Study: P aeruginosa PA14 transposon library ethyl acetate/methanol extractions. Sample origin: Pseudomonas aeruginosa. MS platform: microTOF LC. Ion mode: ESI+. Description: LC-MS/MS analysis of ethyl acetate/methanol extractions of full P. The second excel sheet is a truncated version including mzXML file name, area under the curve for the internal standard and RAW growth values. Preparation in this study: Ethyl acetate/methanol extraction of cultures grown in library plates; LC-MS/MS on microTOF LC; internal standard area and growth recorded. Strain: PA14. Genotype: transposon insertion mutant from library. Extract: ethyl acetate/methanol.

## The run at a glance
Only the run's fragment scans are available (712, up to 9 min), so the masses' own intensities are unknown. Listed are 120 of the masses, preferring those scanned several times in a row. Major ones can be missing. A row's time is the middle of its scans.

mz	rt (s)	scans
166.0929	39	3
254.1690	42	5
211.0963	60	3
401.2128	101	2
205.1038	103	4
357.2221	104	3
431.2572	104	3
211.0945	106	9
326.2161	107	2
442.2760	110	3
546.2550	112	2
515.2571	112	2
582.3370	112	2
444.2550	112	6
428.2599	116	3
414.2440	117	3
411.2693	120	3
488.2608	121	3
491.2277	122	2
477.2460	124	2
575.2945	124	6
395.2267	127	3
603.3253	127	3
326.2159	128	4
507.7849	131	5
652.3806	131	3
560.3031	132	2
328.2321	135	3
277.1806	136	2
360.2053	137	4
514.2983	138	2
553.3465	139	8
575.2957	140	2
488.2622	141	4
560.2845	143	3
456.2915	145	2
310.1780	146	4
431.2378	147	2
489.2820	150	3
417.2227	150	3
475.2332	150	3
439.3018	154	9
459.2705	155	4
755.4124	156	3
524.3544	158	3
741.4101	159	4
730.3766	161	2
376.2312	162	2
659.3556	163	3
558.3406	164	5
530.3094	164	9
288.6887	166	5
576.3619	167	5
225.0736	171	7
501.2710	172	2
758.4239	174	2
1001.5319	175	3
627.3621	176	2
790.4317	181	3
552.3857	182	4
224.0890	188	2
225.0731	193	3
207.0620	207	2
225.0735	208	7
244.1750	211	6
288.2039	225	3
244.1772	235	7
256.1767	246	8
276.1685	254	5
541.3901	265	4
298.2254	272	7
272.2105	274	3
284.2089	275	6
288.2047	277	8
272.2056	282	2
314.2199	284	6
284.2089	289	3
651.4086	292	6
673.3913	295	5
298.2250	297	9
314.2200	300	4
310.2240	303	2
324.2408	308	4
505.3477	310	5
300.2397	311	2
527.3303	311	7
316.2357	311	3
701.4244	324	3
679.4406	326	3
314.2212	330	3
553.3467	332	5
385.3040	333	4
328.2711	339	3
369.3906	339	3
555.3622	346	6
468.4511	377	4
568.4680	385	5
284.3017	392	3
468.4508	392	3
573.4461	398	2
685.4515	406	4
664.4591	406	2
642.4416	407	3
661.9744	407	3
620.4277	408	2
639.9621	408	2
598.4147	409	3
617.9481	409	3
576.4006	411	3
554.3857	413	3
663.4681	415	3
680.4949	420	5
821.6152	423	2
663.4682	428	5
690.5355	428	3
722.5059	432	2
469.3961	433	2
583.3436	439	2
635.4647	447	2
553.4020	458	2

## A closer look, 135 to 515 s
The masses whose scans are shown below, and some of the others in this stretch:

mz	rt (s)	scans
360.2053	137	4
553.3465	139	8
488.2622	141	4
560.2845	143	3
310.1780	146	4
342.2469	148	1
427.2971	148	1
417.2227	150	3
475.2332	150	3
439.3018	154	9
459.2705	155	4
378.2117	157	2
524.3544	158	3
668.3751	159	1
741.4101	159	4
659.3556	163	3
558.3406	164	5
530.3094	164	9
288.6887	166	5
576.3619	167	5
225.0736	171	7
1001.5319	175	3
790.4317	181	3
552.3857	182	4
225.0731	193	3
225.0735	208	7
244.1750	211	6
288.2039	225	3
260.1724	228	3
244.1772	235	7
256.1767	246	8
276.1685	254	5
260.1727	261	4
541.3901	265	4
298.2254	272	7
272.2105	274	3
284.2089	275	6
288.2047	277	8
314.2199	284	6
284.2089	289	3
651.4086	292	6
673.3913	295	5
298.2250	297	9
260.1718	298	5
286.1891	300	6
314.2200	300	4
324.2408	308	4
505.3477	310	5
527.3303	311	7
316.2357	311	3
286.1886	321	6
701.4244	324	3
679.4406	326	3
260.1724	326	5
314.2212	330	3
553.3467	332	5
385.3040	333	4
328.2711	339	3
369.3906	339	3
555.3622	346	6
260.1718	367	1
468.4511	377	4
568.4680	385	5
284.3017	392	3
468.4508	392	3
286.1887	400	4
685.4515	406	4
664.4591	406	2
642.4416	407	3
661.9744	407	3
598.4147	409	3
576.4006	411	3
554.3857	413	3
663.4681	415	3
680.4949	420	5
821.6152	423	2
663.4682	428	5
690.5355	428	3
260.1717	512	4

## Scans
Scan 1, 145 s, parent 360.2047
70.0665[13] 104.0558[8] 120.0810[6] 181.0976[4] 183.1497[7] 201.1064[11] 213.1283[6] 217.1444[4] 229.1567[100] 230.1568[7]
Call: Best ion formula, uncertain: C17H30NO7+. The call may need more than this one scan.
Fragment ions:
229.1567 = C16H21O+
217.1444 = C11H21O4+
213.1283 = C15H17O+
120.0810 = C8H10N+
70.0665 = C4H8N+

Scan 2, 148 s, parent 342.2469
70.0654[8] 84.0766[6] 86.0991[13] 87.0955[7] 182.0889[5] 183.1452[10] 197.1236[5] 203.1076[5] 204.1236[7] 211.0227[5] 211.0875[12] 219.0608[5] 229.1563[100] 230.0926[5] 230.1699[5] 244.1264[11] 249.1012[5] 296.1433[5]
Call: Best ion formula, uncertain: C22H32NO2+. This scan alone may not settle the call.
Fragment ions:
229.1563 = C16H21O+
203.1076 = C13H15O2+
70.0654 = C4H8N+

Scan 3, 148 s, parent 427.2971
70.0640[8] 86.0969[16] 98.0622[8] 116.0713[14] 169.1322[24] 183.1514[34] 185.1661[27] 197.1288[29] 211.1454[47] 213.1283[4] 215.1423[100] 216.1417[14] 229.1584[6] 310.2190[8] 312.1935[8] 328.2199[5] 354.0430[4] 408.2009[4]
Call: Ion C21H39N4O5+, likely [M+H]+ of C21H38N4O5; structure open. This scan alone may not settle the call.
Fragment ions:
328.2199 = C16H30N3O4+ (loss of C5H9NO)
229.1584 = C16H21O+
215.1423 = C15H19O+
213.1283 = C15H17O+
211.1454 = C11H19N2O2+
197.1288 = C10H17N2O2+
185.1661 = C10H21N2O+
169.1322 = C9H17N2O+
116.0713 = C5H10NO2+
86.0969 = C5H12N+
70.0640 = C4H8N+
Ranked candidates for C21H38N4O5 [M+H]+:
CC(C)CC(N)C(=O)NC(C(=O)N1CCCC1C(=O)NC(C(=O)O)C(C)C)C(C)C (in silico) (0.03)
CC(C)CC(NC(=O)C(N)C(C)C)C(=O)N1CCCC1C(=O)NC(C(=O)O)C(C)C (0.03)
CCC(C)C(N)C(=O)NC(C(=O)N1CCCC1C(=O)NC(C(=O)O)C(C)C)C(C)C (in silico) (0.03)
CCC(C)C(NC(=O)C(N)C(C)C)C(=O)N1CCCC1C(=O)NC(C(=O)O)C(C)C (in silico) (0.03)
not listed (0.88)

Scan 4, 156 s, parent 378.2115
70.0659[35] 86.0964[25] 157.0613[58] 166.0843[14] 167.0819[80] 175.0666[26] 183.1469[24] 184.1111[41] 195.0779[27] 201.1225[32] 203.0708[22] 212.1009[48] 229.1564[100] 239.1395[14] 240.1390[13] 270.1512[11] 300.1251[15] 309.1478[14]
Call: Best ion formula, uncertain: C17H32NO8+. The call may need more than this one scan. Much of the strong signal is not assigned to this ion.

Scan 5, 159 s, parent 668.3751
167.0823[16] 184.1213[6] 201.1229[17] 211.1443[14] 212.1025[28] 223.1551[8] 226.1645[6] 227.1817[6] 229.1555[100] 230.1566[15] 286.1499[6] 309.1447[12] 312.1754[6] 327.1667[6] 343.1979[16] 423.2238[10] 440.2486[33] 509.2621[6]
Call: Best ion formula, uncertain: C29H50N9O9+. This scan alone may not settle the call.
Fragment ions:
229.1555 = C11H21N2O3+
227.1817 = C17H23+
211.1443 = C11H19N2O2+
167.0823 = C8H11N2O2+

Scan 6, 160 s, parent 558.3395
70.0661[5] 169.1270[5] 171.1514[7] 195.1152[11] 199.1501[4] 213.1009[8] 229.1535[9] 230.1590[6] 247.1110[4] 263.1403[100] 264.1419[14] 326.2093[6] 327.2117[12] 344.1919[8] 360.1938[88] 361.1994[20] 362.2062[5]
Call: Best ion formula, uncertain: C28H44N7O5+. This ion alone may not settle the call.
Fragment ions:
362.2062 = C19H28N3O4+
360.1938 = C19H26N3O4+
344.1919 = C14H26N5O5+
247.1110 = C18H15O+
230.1590 = C9H20N5O2+
229.1535 = C11H21N2O3+
213.1009 = C13H13N2O+
199.1501 = C15H19+
195.1152 = C15H15+
70.0661 = C4H8N+

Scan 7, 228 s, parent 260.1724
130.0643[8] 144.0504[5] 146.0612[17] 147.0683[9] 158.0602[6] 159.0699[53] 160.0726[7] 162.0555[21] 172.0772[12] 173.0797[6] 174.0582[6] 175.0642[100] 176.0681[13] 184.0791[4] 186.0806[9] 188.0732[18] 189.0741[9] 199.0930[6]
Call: Probably not a sample metabolite as such: calcium adduct ion, CaC15H26N+. This scan alone may not settle the call.

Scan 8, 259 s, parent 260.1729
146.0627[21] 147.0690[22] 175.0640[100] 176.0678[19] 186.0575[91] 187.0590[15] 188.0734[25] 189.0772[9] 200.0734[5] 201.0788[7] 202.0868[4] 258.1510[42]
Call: Probably not a sample metabolite as such: calcium adduct ion, CaC15H26N+. This scan alone may not settle the call.

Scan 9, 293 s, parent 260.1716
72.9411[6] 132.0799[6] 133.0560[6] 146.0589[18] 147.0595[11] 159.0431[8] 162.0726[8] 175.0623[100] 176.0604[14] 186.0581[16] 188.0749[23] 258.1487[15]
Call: Probably not a sample metabolite as such: calcium adduct ion, CaC15H26N+. This scan alone may not settle the call.

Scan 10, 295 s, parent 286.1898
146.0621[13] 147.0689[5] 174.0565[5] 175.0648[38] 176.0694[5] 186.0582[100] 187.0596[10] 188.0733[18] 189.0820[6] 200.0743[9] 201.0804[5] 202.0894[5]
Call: Probably not a sample metabolite as such: calcium adduct ion, CaC17H28N+.

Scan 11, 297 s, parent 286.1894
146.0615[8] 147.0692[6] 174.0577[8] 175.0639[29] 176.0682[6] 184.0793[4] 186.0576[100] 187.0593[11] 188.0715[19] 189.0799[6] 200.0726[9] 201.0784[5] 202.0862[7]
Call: Probably not a sample metabolite as such: calcium adduct ion, CaC17H28N+. This scan alone may not settle the call.

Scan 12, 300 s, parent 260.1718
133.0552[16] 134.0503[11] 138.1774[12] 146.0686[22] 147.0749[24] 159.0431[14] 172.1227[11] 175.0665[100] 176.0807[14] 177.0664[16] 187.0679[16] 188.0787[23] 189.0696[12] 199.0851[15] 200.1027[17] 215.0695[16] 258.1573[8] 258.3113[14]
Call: Probably not a sample metabolite as such: calcium adduct ion, CaC15H26N+. This scan alone may not settle the call.

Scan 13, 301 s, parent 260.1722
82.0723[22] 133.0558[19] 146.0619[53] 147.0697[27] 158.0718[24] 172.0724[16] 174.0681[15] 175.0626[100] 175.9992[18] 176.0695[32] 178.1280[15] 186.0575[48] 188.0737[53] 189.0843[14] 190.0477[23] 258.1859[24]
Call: Probably not a sample metabolite as such: calcium adduct ion, CaC15H26N+. This scan alone may not settle the call.

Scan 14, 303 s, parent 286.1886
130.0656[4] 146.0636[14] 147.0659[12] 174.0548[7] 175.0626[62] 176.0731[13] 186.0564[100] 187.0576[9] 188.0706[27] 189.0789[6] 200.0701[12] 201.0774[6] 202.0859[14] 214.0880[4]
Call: Probably not a sample metabolite as such: calcium adduct ion, CaC15H29NNa+.

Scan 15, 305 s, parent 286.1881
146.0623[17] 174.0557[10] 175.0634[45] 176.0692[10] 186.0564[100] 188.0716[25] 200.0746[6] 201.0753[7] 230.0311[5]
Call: Probably not a sample metabolite as such: calcium adduct ion, CaC15H29NNa+.

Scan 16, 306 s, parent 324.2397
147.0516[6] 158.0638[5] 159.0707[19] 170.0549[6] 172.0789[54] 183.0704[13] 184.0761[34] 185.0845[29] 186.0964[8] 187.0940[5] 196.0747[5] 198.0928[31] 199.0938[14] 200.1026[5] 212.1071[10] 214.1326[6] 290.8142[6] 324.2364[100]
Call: Probably not a sample metabolite as such: calcium adduct ion, CaC17H36N2O+.

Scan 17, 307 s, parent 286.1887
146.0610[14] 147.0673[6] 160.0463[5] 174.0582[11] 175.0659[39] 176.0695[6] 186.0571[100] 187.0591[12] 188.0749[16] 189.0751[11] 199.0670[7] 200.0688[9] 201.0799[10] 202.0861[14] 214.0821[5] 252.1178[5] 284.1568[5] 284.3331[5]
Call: Probably not a sample metabolite as such: calcium adduct ion, CaC17H28N+. This scan alone may not settle the call.

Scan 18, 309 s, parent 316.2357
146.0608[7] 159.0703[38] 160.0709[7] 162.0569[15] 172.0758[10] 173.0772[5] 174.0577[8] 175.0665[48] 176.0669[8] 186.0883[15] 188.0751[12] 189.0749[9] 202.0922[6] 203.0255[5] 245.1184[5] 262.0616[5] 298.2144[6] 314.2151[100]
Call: Probably not a sample metabolite as such: calcium adduct ion, CaC15H36N2O2+.

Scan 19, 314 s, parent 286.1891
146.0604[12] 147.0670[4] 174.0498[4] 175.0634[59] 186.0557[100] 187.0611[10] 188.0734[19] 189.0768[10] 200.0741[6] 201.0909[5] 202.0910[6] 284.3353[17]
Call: Probably not a sample metabolite as such: calcium adduct ion, CaC17H28N+. This scan alone may not settle the call.

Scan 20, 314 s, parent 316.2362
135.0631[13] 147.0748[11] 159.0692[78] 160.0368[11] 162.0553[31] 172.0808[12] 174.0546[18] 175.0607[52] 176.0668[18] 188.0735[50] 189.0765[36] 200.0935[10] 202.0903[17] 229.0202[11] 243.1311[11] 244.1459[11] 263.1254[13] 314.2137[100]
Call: Probably not a sample metabolite as such: magnesium adduct ion, MgC16H33N2ONa+.

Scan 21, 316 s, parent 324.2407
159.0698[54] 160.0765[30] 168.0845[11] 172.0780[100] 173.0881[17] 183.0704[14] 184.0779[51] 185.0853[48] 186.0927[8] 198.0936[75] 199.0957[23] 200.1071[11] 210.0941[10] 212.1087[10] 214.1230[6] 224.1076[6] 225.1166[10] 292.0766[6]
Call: Probably not a sample metabolite as such: calcium adduct ion, CaC17H36N2O+.

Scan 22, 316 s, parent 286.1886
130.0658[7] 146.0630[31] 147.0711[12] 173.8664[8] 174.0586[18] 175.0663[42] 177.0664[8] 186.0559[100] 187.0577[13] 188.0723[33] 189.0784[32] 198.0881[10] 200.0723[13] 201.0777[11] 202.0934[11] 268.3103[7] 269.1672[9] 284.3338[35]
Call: Probably not a sample metabolite as such: calcium adduct ion, CaC17H28N+. This scan alone may not settle the call.

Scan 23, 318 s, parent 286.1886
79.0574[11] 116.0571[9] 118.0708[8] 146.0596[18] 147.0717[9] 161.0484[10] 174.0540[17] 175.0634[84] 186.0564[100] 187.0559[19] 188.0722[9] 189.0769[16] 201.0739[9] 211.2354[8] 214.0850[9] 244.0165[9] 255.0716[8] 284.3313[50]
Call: Probably not a sample metabolite as such: calcium adduct ion, CaC17H28N+. This scan alone may not settle the call.

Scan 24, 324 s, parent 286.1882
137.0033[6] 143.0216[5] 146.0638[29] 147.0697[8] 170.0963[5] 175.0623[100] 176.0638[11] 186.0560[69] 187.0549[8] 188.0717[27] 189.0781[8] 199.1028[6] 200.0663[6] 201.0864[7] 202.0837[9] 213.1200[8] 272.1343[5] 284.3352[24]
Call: Probably not a sample metabolite as such: calcium adduct ion, CaC15H29NNa+.

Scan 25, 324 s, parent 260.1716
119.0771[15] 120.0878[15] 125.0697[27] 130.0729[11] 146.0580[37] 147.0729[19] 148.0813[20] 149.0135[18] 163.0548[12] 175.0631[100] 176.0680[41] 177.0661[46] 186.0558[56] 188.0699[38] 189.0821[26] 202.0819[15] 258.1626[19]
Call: Probably not a sample metabolite as such: calcium adduct ion, CaC15H26N+. This scan alone may not settle the call.

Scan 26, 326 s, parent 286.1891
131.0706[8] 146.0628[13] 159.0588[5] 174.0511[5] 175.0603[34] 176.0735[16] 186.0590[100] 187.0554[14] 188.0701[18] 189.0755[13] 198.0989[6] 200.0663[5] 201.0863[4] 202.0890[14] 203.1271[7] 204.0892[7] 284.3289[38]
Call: Probably not a sample metabolite as such: calcium adduct ion, CaC17H28N+. This scan alone may not settle the call.

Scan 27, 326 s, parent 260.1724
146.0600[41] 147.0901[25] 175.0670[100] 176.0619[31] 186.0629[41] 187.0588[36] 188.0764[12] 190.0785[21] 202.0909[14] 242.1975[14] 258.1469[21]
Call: Probably not a sample metabolite as such: calcium adduct ion, CaC15H26N+. This scan alone may not settle the call.

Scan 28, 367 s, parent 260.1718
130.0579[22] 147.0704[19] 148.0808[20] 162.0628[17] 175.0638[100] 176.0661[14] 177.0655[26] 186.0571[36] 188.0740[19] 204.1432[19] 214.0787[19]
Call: Probably not a sample metabolite as such: calcium adduct ion, CaC15H26N+. This scan alone may not settle the call.

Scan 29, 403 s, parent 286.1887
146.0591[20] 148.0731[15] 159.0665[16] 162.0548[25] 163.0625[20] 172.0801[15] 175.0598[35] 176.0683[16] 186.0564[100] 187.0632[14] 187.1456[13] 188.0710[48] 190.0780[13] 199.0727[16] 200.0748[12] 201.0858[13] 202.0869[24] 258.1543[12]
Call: Probably not a sample metabolite as such: calcium adduct ion, CaC17H28N+. This scan alone may not settle the call.

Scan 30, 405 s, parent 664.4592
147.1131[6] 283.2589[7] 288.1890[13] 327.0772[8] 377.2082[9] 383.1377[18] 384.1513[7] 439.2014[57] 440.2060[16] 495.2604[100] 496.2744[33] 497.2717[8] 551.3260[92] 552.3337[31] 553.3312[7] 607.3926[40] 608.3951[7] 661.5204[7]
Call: [M+H]+ of C42H63O4P; best candidate, uncertain: Tris(2,4-di-tert-butylphenyl)phosphate, CC(C)(C)c1ccc(OP(=O)(Oc2ccc(C(C)(C)C)cc2C(C)(C)C)Oc2ccc(C(C)(C)C)cc2C(C)(C)C)c(C(C)(C)C)c1. The selected precursor is its M+1 isotope peak.

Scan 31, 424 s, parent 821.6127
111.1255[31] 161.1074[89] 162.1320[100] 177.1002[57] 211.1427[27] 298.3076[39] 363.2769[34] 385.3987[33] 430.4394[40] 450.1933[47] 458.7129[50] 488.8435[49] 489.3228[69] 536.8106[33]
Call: Best ion formula, uncertain: C48H86O8P+. This scan alone may not settle the call.

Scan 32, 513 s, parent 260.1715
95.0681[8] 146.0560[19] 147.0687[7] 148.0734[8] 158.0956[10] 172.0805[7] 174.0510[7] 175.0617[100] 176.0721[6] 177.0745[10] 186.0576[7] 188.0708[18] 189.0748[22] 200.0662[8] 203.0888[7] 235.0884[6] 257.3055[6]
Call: Probably not a sample metabolite as such: calcium adduct ion, CaC15H26N+. This scan alone may not settle the call.

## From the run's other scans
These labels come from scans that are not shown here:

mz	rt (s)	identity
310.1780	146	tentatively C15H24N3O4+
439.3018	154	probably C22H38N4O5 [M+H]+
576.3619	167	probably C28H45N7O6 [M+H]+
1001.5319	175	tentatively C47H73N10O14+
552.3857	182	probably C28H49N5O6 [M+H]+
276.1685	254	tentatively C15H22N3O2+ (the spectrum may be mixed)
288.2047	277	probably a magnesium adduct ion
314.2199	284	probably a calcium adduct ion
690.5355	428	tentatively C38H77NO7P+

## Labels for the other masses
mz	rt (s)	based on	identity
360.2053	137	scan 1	tentatively C17H30NO7+
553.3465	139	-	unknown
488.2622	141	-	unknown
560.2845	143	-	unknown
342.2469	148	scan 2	tentatively C22H32NO2+
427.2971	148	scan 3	probably C21H38N4O5 [M+H]+
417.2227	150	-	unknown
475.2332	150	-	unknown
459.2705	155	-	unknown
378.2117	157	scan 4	tentatively C17H32NO8+ (the spectrum may be mixed)
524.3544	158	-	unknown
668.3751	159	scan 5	tentatively C29H50N9O9+
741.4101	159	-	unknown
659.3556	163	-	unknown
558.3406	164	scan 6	tentatively C28H44N7O5+
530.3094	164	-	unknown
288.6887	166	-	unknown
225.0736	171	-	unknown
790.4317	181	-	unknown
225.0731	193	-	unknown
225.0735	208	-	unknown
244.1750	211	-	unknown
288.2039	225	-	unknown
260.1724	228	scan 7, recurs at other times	probably a calcium adduct ion (perhaps background, or a peak's tail)
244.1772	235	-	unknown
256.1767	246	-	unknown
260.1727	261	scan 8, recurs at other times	probably a calcium adduct ion (perhaps background, or a peak's tail)
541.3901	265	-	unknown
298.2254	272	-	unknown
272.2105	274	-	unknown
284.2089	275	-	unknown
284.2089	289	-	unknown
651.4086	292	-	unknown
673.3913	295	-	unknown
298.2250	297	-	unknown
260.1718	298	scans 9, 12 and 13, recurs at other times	probably a calcium adduct ion (perhaps background, or a peak's tail)
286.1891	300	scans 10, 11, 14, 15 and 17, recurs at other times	probably a calcium adduct ion (perhaps background, or a peak's tail)
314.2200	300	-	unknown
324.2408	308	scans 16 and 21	probably a calcium adduct ion
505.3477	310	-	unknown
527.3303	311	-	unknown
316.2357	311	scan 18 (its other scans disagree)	probably a calcium adduct ion
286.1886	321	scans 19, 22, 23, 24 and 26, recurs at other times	probably a calcium adduct ion (perhaps background, or a peak's tail)
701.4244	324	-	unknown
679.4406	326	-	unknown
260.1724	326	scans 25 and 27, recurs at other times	probably a calcium adduct ion (perhaps background, or a peak's tail)
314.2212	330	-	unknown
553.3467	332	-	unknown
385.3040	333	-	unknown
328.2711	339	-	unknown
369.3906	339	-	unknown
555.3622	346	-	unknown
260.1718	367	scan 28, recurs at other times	probably a calcium adduct ion (perhaps background, or a peak's tail)
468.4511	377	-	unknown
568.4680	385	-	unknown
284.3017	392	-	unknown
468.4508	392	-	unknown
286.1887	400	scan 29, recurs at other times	probably a calcium adduct ion (perhaps background, or a peak's tail)
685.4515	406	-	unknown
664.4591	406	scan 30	perhaps an isotope peak of C42H64O4P+, in a PEG-type series, so probably a contaminant
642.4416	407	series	probably an ethoxylated polymer, in a series 44.026 Da apart in neutral mass
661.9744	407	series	probably an ethoxylated polymer, in a series 44.026 Da apart in neutral mass
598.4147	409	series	probably an ethoxylated polymer, in a series 44.026 Da apart in neutral mass
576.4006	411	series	probably an ethoxylated polymer, in a series 44.026 Da apart in neutral mass
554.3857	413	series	probably an ethoxylated polymer, in a series 44.026 Da apart in neutral mass
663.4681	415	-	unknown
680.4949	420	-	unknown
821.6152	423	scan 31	tentatively C48H86O8P+
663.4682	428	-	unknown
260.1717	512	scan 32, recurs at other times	probably a calcium adduct ion (perhaps background, or a peak's tail)